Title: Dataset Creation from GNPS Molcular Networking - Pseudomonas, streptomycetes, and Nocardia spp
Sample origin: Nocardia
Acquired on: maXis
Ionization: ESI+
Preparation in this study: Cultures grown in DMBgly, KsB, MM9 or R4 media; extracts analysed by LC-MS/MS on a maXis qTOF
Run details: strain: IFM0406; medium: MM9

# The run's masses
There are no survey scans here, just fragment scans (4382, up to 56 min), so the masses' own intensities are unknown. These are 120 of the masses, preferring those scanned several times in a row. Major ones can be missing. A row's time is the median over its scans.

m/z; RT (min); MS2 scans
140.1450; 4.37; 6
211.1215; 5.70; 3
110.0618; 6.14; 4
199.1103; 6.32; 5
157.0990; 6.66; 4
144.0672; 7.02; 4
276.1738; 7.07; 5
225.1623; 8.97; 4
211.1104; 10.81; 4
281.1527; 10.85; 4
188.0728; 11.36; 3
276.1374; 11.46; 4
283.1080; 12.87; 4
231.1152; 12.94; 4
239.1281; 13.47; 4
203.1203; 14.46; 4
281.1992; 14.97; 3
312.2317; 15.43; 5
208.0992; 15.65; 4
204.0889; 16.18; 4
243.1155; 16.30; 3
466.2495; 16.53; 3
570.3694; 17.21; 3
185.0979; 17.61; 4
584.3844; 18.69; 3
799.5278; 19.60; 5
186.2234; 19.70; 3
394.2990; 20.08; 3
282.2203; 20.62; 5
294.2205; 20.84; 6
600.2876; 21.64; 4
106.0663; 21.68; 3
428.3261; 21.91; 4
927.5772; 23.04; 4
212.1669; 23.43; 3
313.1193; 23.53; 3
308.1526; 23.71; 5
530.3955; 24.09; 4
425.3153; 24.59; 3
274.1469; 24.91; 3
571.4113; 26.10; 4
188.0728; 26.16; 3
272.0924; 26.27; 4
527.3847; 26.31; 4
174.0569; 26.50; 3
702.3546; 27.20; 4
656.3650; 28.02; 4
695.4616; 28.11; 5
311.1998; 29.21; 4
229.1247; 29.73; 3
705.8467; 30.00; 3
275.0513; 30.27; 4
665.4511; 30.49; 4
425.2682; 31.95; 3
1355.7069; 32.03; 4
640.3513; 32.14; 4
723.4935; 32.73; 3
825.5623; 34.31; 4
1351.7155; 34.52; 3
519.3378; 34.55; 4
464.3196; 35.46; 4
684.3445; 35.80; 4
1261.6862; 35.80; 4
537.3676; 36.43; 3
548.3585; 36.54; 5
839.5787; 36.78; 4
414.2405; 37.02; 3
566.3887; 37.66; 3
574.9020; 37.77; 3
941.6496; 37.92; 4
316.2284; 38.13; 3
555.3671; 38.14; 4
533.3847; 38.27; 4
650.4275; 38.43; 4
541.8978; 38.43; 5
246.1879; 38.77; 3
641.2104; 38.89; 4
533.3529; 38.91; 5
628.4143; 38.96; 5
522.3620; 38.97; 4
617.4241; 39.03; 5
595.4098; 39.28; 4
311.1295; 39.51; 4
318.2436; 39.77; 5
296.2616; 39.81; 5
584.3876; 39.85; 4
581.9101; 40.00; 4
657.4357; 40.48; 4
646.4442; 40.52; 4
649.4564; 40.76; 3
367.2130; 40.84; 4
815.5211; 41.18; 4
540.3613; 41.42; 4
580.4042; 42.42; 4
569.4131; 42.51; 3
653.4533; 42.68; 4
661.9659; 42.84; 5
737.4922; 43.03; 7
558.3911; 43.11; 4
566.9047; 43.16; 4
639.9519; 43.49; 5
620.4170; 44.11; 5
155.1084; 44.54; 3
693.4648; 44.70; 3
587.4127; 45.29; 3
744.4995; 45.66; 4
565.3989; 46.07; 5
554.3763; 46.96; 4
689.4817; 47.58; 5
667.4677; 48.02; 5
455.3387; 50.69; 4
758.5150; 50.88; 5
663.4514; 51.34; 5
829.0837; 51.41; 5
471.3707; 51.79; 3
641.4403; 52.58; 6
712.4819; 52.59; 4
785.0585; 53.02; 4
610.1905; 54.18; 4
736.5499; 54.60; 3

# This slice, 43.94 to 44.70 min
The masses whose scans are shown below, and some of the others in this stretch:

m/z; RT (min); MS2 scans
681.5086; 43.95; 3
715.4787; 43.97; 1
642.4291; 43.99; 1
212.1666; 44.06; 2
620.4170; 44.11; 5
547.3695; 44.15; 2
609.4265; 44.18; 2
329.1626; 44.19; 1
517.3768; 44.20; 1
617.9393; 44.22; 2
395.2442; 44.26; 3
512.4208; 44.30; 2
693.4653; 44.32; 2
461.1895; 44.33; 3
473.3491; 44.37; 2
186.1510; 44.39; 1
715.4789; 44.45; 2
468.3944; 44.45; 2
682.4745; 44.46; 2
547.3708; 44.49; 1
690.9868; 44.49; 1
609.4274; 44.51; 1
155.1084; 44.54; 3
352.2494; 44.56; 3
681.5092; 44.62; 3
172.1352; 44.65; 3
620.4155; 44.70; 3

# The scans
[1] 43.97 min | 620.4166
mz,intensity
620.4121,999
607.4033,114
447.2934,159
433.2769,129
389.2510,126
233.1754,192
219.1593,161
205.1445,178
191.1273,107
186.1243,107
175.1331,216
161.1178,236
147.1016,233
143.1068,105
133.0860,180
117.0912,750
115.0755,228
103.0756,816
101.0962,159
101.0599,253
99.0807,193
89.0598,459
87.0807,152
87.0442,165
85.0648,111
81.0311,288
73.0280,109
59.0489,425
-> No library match. Formula: undetermined. Small ions: 161.1178 C8H17O3+, 89.0598 C4H9O2+, 87.0442 C4H7O2+, 73.0280 C3H5O2+, 59.0489 C3H7O+. Commonly read as 89.0598 (polyethylene glycol unit), though other structures fit.

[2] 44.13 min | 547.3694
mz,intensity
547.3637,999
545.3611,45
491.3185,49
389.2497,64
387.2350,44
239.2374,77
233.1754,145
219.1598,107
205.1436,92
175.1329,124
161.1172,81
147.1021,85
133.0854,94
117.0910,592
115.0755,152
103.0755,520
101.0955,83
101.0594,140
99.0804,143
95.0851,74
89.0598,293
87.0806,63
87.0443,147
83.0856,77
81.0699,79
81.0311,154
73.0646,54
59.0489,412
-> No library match. Ranked ion formulas (unconfirmed): C32H51O7+, score 0.53. If C32H51O7+: peaks explained: 117.0910 C6H13O2+, 115.0755 C6H11O2+, 103.0755 C5H11O2+, 59.0489 C3H7O+.

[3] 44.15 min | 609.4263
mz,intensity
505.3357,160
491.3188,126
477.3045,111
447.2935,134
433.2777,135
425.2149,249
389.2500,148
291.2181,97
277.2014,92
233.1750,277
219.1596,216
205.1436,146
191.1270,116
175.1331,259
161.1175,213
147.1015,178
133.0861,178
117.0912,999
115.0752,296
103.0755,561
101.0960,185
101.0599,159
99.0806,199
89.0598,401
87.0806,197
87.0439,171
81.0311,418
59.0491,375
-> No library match. Formula: undetermined. Small ions: 89.0598 C4H9O2+, 87.0439 C4H7O2+, 59.0491 C3H7O+. Commonly read as 89.0598 (polyethylene glycol unit), though other structures fit.

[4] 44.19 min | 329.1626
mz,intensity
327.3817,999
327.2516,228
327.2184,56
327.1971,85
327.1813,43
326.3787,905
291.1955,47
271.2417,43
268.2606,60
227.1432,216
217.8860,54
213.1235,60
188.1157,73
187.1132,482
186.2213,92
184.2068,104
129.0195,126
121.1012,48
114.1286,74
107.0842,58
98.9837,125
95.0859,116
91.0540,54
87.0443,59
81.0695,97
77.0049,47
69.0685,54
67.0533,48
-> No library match. Formula: undetermined. Small ions: 129.0195 C5H5O4+, 114.1286 C7H16N+, 95.0859 C7H11+, 87.0443 C4H7O2+, 81.0695 C6H9+.

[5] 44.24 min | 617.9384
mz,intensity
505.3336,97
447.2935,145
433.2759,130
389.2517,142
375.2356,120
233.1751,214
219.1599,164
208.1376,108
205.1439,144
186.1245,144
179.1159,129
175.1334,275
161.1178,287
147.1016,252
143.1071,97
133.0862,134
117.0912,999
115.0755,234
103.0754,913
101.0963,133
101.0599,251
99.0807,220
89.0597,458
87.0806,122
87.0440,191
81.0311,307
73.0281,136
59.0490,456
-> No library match. Formula: undetermined. Small ions: 161.1178 C8H17O3+, 89.0597 C4H9O2+, 87.0440 C4H7O2+, 73.0281 C3H5O2+, 59.0490 C3H7O+. Commonly read as 89.0597 (polyethylene glycol unit), though other structures fit.

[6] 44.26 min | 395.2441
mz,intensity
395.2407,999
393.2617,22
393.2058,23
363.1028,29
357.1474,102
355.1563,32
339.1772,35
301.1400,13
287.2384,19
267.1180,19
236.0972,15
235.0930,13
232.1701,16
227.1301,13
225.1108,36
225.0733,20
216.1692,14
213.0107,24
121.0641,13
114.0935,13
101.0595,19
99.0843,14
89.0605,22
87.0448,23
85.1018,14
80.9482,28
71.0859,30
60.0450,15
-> Peaks explained: 339.1772 C16H28NaO6+, 71.0859 C5H11+. Best ion formula, uncertain: C20H36NaO6+.

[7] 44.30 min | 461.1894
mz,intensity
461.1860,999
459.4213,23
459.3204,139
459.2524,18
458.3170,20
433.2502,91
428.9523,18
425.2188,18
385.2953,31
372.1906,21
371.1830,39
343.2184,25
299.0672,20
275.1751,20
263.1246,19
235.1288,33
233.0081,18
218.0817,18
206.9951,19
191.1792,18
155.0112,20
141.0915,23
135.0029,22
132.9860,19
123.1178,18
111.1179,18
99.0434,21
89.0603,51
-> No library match. Formula: undetermined. Small ions: 123.1178 C9H15+, 111.1179 C8H15+, 89.0603 C4H9O2+. Commonly read as 89.0603 (polyethylene glycol unit), though other structures fit.

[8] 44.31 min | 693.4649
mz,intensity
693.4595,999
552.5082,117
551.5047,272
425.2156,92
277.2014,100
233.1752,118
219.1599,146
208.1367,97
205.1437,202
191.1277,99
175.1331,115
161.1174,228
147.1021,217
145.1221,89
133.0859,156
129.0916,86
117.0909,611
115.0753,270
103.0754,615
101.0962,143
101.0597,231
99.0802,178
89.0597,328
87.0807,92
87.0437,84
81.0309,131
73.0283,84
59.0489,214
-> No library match. Formula: undetermined. Small ions: 129.0916 C7H13O2+, 89.0597 C4H9O2+, 87.0437 C4H7O2+, 73.0283 C3H5O2+, 59.0489 C3H7O+. Commonly read as 89.0597 (polyethylene glycol unit), though other structures fit.

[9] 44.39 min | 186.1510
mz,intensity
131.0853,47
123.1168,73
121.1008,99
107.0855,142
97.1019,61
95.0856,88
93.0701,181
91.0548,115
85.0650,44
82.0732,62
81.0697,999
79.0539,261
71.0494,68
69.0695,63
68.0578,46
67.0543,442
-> Assigned ions: 81.0697 C6H9+, 79.0539 C6H7+, 67.0543 C5H7+. Composition C10H20NO2+; not identified further. Confidence 0.93.

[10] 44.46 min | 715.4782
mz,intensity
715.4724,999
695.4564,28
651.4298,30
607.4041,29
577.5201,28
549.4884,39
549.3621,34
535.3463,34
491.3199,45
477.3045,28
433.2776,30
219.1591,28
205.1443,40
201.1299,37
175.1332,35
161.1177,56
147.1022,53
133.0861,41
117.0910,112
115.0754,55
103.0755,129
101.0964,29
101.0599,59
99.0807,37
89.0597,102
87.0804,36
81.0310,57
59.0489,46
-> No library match. Formula: undetermined. Small ions: 147.1022 C7H15O3+, 89.0597 C4H9O2+, 59.0489 C3H7O+. Commonly read as 89.0597 (polyethylene glycol unit), though other structures fit.

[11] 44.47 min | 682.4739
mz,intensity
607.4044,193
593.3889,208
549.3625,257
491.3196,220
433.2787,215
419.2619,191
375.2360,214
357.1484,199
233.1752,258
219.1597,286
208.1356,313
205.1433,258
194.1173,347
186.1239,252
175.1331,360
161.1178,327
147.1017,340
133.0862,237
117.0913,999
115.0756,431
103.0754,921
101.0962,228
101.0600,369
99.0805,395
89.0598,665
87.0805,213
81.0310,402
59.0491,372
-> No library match. Formula: undetermined. Small ions: 89.0598 C4H9O2+, 59.0491 C3H7O+. Commonly read as 89.0598 (polyethylene glycol unit), though other structures fit.

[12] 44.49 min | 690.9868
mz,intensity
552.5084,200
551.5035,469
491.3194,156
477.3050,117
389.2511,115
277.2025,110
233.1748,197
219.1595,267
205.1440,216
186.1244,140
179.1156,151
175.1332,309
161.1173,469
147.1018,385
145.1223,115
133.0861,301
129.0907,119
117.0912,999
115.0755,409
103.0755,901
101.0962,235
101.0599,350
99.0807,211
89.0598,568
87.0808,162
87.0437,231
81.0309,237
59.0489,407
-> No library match. Formula: undetermined. Small ions: 89.0598 C4H9O2+, 87.0437 C4H7O2+, 59.0489 C3H7O+. Commonly read as 89.0598 (polyethylene glycol unit), though other structures fit.

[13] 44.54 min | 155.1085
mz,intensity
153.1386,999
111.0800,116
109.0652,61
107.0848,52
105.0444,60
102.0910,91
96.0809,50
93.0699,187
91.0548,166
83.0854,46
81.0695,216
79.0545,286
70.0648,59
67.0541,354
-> Assigned ions: 81.0695 C6H9+, 79.0545 C6H7+, 67.0541 C5H7+. C9H15O2+; most likely C9H14O2 as [M+H]+. No structure assigned. Confidence 0.76.

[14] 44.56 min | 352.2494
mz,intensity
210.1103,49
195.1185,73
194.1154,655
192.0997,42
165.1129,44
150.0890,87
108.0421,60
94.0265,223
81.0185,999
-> C18H35NNaO4+; most likely C18H35NO4 as [M+Na]+. No structure assigned. Confidence 0.78.
Ranked candidates for C18H35NO4 [M+Na]+: CCCCCCCCC1OOC(CCCCCCCC(N)=O)O1 (in silico) 19% | not listed 81%

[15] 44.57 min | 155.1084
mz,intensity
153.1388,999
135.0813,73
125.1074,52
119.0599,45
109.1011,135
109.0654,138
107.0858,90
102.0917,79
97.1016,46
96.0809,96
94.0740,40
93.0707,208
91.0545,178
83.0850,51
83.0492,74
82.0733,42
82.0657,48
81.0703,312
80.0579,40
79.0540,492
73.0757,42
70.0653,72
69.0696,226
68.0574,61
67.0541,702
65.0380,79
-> Assigned product ions: 81.0703 C6H9+, 79.0540 C6H7+, 69.0696 C5H9+, 67.0541 C5H7+. C9H15O2+; most likely C9H14O2 as [M+H]+. No structure assigned. Confidence 0.76.

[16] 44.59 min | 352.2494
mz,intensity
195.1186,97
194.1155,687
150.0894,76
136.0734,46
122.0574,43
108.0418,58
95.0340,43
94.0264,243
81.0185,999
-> Fragment formulas: 194.1155 C9H17NNaO2+, 150.0894 C7H13NNaO+, 136.0734 C6H11NNaO+, 122.0574 C5H9NNaO+, 108.0418 C4H7NNaO+, 94.0264 C3H5NNaO+. C18H35NNaO4+; most likely C18H35NO4 as [M+Na]+. No structure assigned. Confidence 0.77.
Ranked candidates for C18H35NO4 [M+Na]+: CCCCCCCCC1OOC(CCCCCCCC(N)=O)O1 (in silico) 19% | not listed 81%

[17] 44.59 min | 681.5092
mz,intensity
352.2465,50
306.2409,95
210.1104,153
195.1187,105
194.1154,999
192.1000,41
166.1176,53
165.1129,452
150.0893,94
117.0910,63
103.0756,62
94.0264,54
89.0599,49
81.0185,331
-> Appears at about the same time as scan 14, and together they fit one molecule, C18H35NO4, as [M+Na]+ there and [2M+Na]+ here. So this ion is probably C36H70N2NaO8+.

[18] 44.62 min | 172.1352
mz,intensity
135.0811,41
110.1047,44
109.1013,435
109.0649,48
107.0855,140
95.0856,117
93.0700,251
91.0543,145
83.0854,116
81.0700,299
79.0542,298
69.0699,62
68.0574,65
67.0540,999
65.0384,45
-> Composition C9H18NO2+; not identified further. A better scan would help confirm this. Confidence 0.98.

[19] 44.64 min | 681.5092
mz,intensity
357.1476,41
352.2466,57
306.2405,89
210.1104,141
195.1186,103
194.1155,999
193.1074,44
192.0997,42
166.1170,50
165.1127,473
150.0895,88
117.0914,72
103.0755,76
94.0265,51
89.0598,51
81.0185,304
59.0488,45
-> Elutes with scan 14, and together they fit one molecule, C18H35NO4, as [M+Na]+ there and [2M+Na]+ here. That would make the ion C36H70N2NaO8+.

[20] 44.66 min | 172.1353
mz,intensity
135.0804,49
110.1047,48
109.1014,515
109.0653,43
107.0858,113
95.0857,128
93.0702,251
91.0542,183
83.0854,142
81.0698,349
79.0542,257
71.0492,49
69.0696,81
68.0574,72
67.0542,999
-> Composition C9H18NO2+; not identified further. A better scan would help confirm this. Confidence 0.98.

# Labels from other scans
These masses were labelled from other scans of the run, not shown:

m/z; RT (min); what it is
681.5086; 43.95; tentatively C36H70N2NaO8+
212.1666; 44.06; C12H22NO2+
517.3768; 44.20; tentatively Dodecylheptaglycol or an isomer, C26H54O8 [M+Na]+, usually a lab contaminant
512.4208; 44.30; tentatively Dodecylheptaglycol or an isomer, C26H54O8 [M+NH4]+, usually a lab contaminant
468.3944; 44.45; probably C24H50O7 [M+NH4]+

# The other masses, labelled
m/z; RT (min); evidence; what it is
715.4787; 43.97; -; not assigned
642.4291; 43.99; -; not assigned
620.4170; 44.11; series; likely a PEG-type polymer or detergent, in a series with steps of C2H4O
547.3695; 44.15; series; likely a PEG-type polymer or detergent, in a series with steps of C2H4O
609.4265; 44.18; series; likely a PEG-type polymer or detergent, in a series with steps of C2H4O
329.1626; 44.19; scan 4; not assigned
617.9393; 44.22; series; likely a PEG-type polymer or detergent, in a series with steps of C2H4O
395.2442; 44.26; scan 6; tentatively C20H36NaO6+
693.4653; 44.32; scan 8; not assigned
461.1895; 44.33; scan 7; not assigned
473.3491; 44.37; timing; probably [M+Na]+ of the molecule that gives 468.3944 (C24H50O7)
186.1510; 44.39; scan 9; C10H20NO2+
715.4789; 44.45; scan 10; not assigned
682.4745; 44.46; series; likely a PEG-type polymer or detergent, in a series with steps of C2H4O
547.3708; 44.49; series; likely a PEG-type polymer or detergent, in a series with steps of C2H4O
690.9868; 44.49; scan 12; not assigned
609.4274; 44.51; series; likely a PEG-type polymer or detergent, in a series with steps of C2H4O
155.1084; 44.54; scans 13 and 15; probably C9H14O2 [M+H]+
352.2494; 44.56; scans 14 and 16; probably C18H35NO4 [M+Na]+
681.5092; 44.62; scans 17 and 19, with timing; probably [2M+Na]+ of the molecule that gives 352.2494 (C18H35NO4)
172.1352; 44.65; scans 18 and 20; probably C9H18NO2+
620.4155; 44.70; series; likely a PEG-type polymer or detergent, in a series with steps of C2H4O

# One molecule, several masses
- At 44.45 min, 2 masses probably come from one molecule, C24H50O7: 468.3944 [M+NH4]+ and 473.3491 [M+Na]+.
- At 44.56 min, 2 masses probably come from one molecule, C18H35NO4: 352.2494 [M+Na]+ and 681.5092 [2M+Na]+.